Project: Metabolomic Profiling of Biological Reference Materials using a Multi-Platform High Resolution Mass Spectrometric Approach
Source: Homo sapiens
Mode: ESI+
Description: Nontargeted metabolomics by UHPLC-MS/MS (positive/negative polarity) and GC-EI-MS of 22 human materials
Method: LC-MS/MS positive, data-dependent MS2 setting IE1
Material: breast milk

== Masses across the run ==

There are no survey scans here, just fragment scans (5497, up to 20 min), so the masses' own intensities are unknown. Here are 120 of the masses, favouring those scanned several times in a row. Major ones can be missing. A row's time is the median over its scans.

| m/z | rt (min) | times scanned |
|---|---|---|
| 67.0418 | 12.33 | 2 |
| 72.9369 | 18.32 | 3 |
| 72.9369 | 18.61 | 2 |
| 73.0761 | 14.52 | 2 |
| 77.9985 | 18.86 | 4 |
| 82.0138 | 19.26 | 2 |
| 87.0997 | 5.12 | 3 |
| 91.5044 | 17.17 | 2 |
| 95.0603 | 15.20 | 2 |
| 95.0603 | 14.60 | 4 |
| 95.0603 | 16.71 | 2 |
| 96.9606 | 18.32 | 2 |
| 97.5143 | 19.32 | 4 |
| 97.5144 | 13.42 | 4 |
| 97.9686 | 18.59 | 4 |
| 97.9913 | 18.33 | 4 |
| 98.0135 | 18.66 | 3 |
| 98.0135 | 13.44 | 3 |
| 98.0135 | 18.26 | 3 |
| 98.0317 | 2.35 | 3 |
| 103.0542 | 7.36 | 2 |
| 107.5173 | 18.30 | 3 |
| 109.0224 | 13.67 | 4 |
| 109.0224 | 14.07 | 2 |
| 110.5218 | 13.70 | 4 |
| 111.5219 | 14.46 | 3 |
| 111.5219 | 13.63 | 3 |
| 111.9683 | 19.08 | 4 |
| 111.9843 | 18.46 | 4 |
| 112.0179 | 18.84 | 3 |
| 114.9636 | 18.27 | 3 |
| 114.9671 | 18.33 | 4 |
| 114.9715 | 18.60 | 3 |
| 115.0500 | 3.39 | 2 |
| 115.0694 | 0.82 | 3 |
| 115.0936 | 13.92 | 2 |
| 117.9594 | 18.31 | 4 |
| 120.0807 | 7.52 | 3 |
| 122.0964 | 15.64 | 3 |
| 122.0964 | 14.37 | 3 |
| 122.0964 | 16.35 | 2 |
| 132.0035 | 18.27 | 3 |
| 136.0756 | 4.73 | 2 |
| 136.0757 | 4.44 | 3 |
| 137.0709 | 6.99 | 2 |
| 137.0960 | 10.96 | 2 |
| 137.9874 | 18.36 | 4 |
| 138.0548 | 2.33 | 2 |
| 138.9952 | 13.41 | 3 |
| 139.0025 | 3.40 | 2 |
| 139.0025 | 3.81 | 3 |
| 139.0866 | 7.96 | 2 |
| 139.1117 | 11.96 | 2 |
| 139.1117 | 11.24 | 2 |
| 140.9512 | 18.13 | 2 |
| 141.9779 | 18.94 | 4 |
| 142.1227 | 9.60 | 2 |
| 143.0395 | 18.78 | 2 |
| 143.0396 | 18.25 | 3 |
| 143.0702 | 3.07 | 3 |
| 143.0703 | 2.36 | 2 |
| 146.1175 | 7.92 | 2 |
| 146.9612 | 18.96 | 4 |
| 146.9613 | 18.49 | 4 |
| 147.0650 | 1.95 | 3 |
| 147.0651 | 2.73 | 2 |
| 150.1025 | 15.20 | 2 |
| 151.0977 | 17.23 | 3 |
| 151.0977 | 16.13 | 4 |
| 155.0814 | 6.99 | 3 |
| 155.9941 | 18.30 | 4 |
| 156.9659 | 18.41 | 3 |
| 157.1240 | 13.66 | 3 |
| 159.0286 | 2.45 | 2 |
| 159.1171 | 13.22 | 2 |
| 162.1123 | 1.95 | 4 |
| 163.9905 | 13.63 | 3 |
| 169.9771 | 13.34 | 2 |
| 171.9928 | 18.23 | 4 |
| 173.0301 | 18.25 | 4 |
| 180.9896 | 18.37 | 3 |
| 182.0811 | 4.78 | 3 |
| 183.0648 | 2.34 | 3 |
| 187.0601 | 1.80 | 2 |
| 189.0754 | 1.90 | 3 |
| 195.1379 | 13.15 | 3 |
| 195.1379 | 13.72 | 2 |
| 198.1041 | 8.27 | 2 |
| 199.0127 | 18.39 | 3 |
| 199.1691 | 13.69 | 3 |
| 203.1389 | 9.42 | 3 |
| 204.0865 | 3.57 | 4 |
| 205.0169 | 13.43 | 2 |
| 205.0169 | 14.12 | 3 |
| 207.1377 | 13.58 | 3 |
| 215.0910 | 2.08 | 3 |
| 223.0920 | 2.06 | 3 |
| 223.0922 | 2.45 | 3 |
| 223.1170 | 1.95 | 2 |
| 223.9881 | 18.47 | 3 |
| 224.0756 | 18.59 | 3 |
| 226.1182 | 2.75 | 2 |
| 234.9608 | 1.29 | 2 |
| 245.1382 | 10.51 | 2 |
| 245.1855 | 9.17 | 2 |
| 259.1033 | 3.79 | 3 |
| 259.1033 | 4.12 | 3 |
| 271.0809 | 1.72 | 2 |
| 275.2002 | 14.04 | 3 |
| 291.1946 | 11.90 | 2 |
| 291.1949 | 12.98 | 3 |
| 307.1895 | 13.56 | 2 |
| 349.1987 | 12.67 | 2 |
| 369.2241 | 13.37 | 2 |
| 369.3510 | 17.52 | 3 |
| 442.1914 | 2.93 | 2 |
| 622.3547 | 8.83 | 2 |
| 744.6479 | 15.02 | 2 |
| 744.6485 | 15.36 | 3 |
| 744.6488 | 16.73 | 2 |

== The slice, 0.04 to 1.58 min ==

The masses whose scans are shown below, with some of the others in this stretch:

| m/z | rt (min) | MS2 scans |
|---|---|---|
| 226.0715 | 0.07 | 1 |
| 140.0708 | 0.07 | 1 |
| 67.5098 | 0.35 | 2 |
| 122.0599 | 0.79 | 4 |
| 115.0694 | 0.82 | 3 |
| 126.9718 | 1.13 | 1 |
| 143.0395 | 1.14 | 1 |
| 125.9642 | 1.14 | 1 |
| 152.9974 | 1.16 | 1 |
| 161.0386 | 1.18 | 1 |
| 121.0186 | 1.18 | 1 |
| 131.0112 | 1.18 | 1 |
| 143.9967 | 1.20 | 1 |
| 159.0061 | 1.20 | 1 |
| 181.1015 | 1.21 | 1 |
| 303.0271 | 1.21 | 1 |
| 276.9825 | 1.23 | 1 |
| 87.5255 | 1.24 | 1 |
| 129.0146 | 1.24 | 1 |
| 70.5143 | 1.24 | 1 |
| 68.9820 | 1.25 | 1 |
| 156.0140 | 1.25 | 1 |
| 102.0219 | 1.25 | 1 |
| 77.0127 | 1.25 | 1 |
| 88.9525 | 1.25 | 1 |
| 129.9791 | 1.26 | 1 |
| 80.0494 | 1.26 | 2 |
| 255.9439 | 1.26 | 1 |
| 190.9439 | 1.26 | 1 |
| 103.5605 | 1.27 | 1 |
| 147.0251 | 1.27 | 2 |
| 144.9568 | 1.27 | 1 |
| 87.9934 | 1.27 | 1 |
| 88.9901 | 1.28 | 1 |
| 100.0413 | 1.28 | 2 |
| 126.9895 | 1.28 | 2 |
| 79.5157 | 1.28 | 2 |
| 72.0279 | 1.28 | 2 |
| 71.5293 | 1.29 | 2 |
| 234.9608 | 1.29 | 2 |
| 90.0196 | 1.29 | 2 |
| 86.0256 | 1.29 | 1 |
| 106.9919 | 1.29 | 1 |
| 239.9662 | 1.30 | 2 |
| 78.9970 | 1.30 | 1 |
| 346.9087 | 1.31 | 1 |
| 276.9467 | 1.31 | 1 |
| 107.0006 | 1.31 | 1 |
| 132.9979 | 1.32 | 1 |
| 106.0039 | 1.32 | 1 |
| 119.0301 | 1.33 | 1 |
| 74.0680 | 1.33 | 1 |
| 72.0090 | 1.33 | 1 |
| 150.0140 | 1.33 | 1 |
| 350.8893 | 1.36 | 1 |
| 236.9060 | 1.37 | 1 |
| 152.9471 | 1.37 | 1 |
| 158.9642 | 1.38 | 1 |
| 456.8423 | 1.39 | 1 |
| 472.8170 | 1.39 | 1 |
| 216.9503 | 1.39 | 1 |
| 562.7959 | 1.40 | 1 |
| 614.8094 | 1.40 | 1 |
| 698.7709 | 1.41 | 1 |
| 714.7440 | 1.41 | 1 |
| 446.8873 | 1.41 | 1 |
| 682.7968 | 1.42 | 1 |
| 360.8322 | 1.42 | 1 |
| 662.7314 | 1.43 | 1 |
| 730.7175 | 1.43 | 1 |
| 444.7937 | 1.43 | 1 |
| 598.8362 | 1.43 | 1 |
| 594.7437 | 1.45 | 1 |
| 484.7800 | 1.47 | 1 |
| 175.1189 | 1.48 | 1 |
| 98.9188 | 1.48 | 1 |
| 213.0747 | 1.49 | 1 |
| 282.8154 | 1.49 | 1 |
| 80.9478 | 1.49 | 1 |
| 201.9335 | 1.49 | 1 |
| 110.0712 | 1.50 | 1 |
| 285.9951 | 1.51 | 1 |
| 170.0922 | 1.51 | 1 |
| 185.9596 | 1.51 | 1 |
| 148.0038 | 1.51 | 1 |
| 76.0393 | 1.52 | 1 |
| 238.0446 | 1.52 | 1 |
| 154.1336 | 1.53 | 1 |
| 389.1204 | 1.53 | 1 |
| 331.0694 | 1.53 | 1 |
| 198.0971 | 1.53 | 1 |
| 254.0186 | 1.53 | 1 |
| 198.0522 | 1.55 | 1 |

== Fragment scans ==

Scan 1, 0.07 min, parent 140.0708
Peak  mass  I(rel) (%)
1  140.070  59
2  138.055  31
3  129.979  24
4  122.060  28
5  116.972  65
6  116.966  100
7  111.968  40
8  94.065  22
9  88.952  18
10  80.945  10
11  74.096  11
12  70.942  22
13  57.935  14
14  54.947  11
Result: Composition C7H10NO2+; not identified further. Some main peaks are unassigned, so the spectrum may be mixed.

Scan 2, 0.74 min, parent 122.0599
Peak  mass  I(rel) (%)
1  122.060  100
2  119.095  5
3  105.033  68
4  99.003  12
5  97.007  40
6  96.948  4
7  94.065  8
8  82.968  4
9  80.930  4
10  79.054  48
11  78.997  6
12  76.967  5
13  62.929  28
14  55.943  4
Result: Tentatively Benzamide, NC(=O)c1ccccc1 or a related isomer (C7H7NO, [M+H]+). Class: Benzene and substituted derivatives.
Ranked candidates for C7H7NO [M+H]+: Benzamide, NC(=O)c1ccccc1 (0.32); 4-azatricyclo[3.3.0.02,8]oct-6-en-3-one, O=C1NC2C=CC3C1C23 (0.17); 2-azabicyclo[2.2.2]octa-5,7-dien-3-one, O=C1NC2C=CC1C=C2 (0.07); 5-isocyanatocyclohexa-1,3-diene, O=C=NC1C=CC=CC1 (0.03); not listed (0.41)
Annotated peaks: 79.054 C6H7+; 94.065 C6H8N+; 105.033 C7H5O+; 122.060 precursor

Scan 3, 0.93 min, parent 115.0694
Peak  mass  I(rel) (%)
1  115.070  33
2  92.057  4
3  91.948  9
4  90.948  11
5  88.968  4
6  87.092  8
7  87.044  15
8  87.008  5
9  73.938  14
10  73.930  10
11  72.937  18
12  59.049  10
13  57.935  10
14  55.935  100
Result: No confident formula. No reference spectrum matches.

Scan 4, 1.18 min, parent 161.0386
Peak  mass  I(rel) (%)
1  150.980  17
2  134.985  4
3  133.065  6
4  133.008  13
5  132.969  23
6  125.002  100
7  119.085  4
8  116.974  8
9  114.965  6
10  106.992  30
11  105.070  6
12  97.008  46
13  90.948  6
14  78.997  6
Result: Mass differences fit C2H4 to 133.008. No confident formula. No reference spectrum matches.

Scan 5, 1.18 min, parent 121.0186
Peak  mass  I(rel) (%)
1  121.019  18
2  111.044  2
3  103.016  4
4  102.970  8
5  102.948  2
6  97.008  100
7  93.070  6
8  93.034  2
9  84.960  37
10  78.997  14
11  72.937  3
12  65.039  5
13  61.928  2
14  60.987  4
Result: No confident formula. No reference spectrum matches.

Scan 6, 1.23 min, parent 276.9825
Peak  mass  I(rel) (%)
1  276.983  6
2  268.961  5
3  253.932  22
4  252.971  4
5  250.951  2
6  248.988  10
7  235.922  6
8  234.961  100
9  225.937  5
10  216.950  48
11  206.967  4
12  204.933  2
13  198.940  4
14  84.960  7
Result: Likely inorganic or metal-containing ion.

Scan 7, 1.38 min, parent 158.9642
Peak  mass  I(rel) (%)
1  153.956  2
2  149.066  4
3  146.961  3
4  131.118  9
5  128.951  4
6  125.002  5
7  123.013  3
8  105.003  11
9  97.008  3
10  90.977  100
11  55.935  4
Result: Likely salt cluster ion. A better scan would help confirm this.

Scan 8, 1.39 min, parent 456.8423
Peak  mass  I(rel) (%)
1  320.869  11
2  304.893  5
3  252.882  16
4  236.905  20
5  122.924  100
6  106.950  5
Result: Likely inorganic or metal-containing ion.

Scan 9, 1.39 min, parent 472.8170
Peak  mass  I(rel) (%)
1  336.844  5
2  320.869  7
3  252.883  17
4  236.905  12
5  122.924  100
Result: Likely inorganic or metal-containing ion.

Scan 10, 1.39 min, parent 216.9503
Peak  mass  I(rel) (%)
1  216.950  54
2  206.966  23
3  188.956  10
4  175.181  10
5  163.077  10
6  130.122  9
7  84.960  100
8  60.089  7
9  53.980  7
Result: Likely inorganic or metal-containing ion. A better scan would help confirm this.

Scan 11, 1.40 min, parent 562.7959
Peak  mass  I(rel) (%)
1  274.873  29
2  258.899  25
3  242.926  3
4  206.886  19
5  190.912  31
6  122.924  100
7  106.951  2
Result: Likely inorganic or metal-containing ion.

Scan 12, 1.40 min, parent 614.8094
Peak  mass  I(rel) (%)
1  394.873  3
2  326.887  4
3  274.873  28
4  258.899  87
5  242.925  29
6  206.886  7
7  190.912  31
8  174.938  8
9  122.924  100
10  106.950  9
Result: Likely inorganic or metal-containing ion.

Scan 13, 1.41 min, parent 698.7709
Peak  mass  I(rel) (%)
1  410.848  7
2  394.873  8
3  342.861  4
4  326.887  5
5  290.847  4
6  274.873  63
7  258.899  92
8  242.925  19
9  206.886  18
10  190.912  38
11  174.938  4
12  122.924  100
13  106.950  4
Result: Likely inorganic or metal-containing ion.

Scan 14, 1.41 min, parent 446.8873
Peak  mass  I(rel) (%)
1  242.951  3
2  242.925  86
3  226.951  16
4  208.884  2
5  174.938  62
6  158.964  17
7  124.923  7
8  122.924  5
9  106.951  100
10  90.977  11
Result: Likely inorganic or metal-containing ion.

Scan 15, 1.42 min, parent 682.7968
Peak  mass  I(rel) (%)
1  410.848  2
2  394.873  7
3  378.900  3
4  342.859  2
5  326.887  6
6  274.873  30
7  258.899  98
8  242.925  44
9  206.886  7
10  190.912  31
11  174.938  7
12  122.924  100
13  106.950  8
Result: Likely inorganic or metal-containing ion.

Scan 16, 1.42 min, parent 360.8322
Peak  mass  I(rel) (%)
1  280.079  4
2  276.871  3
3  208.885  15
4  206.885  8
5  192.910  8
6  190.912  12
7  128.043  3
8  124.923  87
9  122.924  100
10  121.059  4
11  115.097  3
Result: Likely inorganic or metal-containing ion.

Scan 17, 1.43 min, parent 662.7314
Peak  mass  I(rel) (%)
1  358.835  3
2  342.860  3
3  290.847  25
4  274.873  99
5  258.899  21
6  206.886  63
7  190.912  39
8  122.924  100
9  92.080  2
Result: Likely inorganic or metal-containing ion.

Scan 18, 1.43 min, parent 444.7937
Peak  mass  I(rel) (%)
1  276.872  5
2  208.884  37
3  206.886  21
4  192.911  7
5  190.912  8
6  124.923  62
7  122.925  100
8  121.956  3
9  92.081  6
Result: Likely inorganic or metal-containing ion.

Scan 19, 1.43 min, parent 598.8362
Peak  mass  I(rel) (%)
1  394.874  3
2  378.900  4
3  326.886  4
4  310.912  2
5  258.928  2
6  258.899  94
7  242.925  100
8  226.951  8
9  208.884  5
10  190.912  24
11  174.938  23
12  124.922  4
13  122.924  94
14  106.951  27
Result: Likely inorganic or metal-containing ion.

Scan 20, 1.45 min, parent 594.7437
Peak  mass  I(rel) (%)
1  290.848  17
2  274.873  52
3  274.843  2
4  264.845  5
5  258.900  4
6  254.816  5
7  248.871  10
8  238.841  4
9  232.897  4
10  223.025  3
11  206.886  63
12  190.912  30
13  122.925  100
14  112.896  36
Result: Likely inorganic or metal-containing ion.

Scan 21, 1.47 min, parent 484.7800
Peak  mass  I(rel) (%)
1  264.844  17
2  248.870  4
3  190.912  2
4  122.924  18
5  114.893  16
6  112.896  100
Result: Likely inorganic or metal-containing ion.

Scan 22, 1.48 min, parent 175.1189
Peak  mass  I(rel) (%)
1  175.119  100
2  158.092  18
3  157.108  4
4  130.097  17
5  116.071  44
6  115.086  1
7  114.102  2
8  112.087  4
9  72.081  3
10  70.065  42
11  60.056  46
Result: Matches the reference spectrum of Arginine. Formula C6H14N4O2, ion [M+H]+, structure N=C(N)NCCCC(N)C(=O)O. Belongs to Carboxylic acids and derivatives.
Annotated peaks: 70.065 C4H8N+; 72.081 C4H10N+; 112.087 C5H10N3+; 114.102 C5H12N3+; 115.086 C5H11N2O+; 116.071 C5H10NO2+ (*CCCC(N)C(=O)O); 130.097 C5H12N3O+; 157.108 C6H13N4O+; 158.092 C6H12N3O2+; 175.119 precursor

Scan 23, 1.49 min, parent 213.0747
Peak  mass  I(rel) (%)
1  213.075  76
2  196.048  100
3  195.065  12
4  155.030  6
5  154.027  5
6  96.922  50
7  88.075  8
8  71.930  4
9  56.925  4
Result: Comes out with scan 22, and the two masses fit one molecule, C6H14N4O2, as [M+H]+ there and [M+K]+ here. [M+K]+ of C6H14N4O2; best candidate, uncertain: Arginine, NC(N)=NCCCC(N)C(=O)O. Class: Carboxylic acids and derivatives. Another ion of the same compound would help confirm this.
Annotated peaks: 88.075 C4H10NO+; 154.027 C5H9KNO2+; 195.065 C6H12KN4O+; 196.048 C6H11KN3O2+; 213.075 precursor

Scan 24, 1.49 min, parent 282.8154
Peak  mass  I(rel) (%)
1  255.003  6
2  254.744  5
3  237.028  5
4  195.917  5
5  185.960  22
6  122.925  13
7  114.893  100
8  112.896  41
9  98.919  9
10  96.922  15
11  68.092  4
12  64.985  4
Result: Likely inorganic or metal-containing ion.

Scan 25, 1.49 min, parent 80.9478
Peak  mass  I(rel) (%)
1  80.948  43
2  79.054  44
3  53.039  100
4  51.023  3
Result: No confident formula. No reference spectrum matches.

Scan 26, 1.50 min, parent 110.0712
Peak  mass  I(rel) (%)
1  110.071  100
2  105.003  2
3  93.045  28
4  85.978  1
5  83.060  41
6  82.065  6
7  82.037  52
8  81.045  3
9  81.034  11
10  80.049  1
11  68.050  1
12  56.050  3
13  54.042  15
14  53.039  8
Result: Likely formula C5H7N3 ([M+H]+, ion C5H8N3+).

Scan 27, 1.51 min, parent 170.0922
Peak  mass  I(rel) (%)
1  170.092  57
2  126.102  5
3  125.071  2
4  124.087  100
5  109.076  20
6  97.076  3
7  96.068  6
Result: Likely 1-Methyl-L-histidine, Cn1cnc(CC(N)C(=O)O)c1 (C7H11N3O2, [M+H]+). Class: Carboxylic acids and derivatives.
Ranked candidates for C7H11N3O2 [M+H]+: 1-Methyl-L-histidine, Cn1cnc(CC(N)C(=O)O)c1 (0.79); 3-methylhistidine, Cn1cncc1CC(N)C(=O)O (0.04); not listed (0.17)
Annotated peaks: 109.076 C6H9N2+; 124.087 C6H10N3+; 126.102 C6H12N3+; 170.092 precursor

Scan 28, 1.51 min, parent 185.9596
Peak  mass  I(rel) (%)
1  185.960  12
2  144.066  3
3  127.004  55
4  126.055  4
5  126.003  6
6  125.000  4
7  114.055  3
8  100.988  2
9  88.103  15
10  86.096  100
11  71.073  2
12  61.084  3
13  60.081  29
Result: Ion formula probably C2H6KNNaO3S+. Another ion of the same compound would help confirm this.

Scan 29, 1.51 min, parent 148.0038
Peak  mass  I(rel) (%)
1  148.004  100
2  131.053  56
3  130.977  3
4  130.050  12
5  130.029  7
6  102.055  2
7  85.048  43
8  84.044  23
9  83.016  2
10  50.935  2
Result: Composition C2H7NNaO3S+; not identified further.

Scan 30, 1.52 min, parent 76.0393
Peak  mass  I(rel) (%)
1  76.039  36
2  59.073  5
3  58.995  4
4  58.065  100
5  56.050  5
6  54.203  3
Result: Composition C2H6NO2+; not identified further. A better scan would help confirm this. Some main peaks are unassigned, so the spectrum may be mixed.

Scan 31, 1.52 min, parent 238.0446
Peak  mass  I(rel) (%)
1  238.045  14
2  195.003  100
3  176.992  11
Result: [M+Na]+ of C5H14NO6P; best candidate, uncertain: glycerol-3-phosphoethanolamine, NCCOP(=O)(O)OCC(O)CO. Class: Glycerophospholipids.
Ranked candidates for C5H14NO6P [M+Na]+: glycerol-3-phosphoethanolamine, NCCOP(=O)(O)OCC(O)CO (0.61); not listed (0.39)
Annotated peaks: 176.992 C3H7NaO5P+; 195.003 C3H9NaO6P+; 238.045 precursor

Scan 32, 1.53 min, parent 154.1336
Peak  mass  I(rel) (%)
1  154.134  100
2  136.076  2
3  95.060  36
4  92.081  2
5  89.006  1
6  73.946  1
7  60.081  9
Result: Composition C8H16N3+; not identified further.
Ranked candidates for C8H16N3 [M]+: 2-(1H-imidazol-5-yl)ethyl-trimethylazanium, C[N+](C)(C)CCc1cnc[nH]1 (0.48); not listed (0.52)
Annotated peaks: 60.081 C3H10N+; 95.060 C5H7N2+; 154.134 precursor

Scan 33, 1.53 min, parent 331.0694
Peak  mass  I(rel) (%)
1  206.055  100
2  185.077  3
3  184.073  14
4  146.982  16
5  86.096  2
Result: No confident formula. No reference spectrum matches.

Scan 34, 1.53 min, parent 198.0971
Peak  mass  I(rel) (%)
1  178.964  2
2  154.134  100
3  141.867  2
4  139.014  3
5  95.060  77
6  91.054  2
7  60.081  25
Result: Ion formula probably C6H16NO6+. Another ion of the same compound would help confirm this. Some main peaks are unassigned, so the spectrum may be mixed.

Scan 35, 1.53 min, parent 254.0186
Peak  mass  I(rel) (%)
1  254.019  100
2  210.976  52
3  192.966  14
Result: Comes out with scan 31, and together they fit one molecule, C5H14NO6P, as [M+Na]+ there and [M+K]+ here. That would make the ion C5H14KNO6P+.

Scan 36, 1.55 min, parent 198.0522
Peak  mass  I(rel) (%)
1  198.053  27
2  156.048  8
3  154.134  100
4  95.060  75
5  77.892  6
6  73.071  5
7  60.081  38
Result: By mass alone: 95.060 C5H7N2+, 60.081 C3H10N+. No confident formula. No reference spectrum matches.

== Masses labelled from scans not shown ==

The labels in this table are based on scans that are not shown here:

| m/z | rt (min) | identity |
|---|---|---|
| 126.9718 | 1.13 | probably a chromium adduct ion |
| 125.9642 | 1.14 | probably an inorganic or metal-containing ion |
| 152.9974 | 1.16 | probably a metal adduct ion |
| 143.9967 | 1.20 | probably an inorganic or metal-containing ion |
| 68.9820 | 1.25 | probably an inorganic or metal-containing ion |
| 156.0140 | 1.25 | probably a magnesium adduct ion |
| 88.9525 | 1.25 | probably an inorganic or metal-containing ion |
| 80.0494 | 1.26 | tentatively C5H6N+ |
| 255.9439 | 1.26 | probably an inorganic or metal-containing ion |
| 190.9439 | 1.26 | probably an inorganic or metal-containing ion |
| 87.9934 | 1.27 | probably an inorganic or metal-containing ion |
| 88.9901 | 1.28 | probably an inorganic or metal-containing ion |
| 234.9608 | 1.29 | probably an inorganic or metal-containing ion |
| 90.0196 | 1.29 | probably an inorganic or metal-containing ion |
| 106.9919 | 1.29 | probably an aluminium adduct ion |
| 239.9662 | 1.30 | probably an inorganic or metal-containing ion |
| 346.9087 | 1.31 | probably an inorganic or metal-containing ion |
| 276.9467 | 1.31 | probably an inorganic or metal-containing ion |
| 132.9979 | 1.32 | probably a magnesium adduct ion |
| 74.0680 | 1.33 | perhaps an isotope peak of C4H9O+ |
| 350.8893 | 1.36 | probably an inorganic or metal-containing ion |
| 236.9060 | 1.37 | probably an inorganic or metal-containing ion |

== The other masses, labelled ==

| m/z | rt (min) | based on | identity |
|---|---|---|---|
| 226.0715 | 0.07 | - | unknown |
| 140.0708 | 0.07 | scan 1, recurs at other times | probably C7H10NO2+ (the spectrum may be mixed) (perhaps background, or a peak's tail) |
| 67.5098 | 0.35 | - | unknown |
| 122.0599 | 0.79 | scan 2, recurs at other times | tentatively Benzamide or an isomer, C7H7NO [M+H]+ (perhaps background, or a peak's tail) |
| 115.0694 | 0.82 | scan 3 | unknown |
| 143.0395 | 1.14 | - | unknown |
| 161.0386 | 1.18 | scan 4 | unknown |
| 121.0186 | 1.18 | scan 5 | unknown |
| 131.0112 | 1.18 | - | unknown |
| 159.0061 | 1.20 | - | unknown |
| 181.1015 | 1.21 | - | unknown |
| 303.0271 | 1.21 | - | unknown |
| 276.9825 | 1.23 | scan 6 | probably an inorganic or metal-containing ion |
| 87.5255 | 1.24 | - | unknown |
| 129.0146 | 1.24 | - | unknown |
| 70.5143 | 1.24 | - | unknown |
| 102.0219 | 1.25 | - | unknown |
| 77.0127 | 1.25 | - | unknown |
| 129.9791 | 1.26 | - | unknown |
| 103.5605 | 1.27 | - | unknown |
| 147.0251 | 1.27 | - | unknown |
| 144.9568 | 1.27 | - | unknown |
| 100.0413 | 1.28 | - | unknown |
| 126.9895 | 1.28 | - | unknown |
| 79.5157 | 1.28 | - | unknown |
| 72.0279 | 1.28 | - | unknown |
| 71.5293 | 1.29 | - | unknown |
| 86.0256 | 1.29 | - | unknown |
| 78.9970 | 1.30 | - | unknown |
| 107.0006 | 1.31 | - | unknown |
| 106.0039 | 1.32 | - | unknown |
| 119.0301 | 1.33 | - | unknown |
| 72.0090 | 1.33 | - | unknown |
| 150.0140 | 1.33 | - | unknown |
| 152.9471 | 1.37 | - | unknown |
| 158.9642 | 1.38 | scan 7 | probably a salt cluster ion |
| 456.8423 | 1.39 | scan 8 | probably an inorganic or metal-containing ion |
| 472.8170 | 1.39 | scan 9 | probably an inorganic or metal-containing ion |
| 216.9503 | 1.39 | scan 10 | probably an inorganic or metal-containing ion |
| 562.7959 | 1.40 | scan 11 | probably an inorganic or metal-containing ion |
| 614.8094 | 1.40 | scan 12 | probably an inorganic or metal-containing ion |
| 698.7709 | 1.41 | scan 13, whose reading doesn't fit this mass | unknown |
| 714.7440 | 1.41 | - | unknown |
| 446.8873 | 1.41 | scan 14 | probably an inorganic or metal-containing ion |
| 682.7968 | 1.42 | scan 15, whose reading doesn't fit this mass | unknown |
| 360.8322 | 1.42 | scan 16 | probably an inorganic or metal-containing ion |
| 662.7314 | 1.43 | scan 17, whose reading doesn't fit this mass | unknown |
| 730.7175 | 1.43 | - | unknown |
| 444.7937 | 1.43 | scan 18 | probably an inorganic or metal-containing ion |
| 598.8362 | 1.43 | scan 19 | probably an inorganic or metal-containing ion |
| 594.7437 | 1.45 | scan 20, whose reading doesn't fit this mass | unknown |
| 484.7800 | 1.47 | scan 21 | probably an inorganic or metal-containing ion |
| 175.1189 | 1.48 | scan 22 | putatively Arginine, C6H14N4O2 [M+H]+ |
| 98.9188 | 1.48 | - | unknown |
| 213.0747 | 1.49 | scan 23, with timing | probably [M+K]+ of the molecule that gives 175.1189 (putatively Arginine) |
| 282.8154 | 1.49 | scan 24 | probably an inorganic or metal-containing ion |
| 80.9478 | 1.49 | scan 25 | unknown |
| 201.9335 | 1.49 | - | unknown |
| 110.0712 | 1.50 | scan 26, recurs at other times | probably C5H7N3 [M+H]+ (perhaps background, or a peak's tail) |
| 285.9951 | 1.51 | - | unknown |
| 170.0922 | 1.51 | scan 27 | likely 1-Methyl-L-histidine, C7H11N3O2 [M+H]+ |
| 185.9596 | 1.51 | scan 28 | tentatively C2H6KNNaO3S+ |
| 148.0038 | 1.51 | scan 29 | probably C2H7NNaO3S+ |
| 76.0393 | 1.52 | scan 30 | probably C2H6NO2+ (the spectrum may be mixed) |
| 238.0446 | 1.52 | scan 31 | tentatively glycerol-3-phosphoethanolamine, C5H14NO6P [M+Na]+ |
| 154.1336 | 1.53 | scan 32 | C8H16N3+ |
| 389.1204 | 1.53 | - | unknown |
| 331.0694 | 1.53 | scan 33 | unknown |
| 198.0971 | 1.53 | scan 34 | tentatively C6H16NO6+ (the spectrum may be mixed) |
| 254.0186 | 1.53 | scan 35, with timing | probably [M+K]+ of the molecule that gives 238.0446 (tentatively glycerol-3-phosphoethanolamine) |
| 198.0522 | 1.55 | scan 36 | unknown |

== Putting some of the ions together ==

- At 1.48 min, 2 masses probably come from one molecule, putatively Arginine (C6H14N4O2): 175.1189 [M+H]+ and 213.0747 [M+K]+.
- At 1.52 min, 2 masses probably come from one molecule, tentatively glycerol-3-phosphoethanolamine (C5H14NO6P): 238.0446 [M+Na]+ and 254.0186 [M+K]+.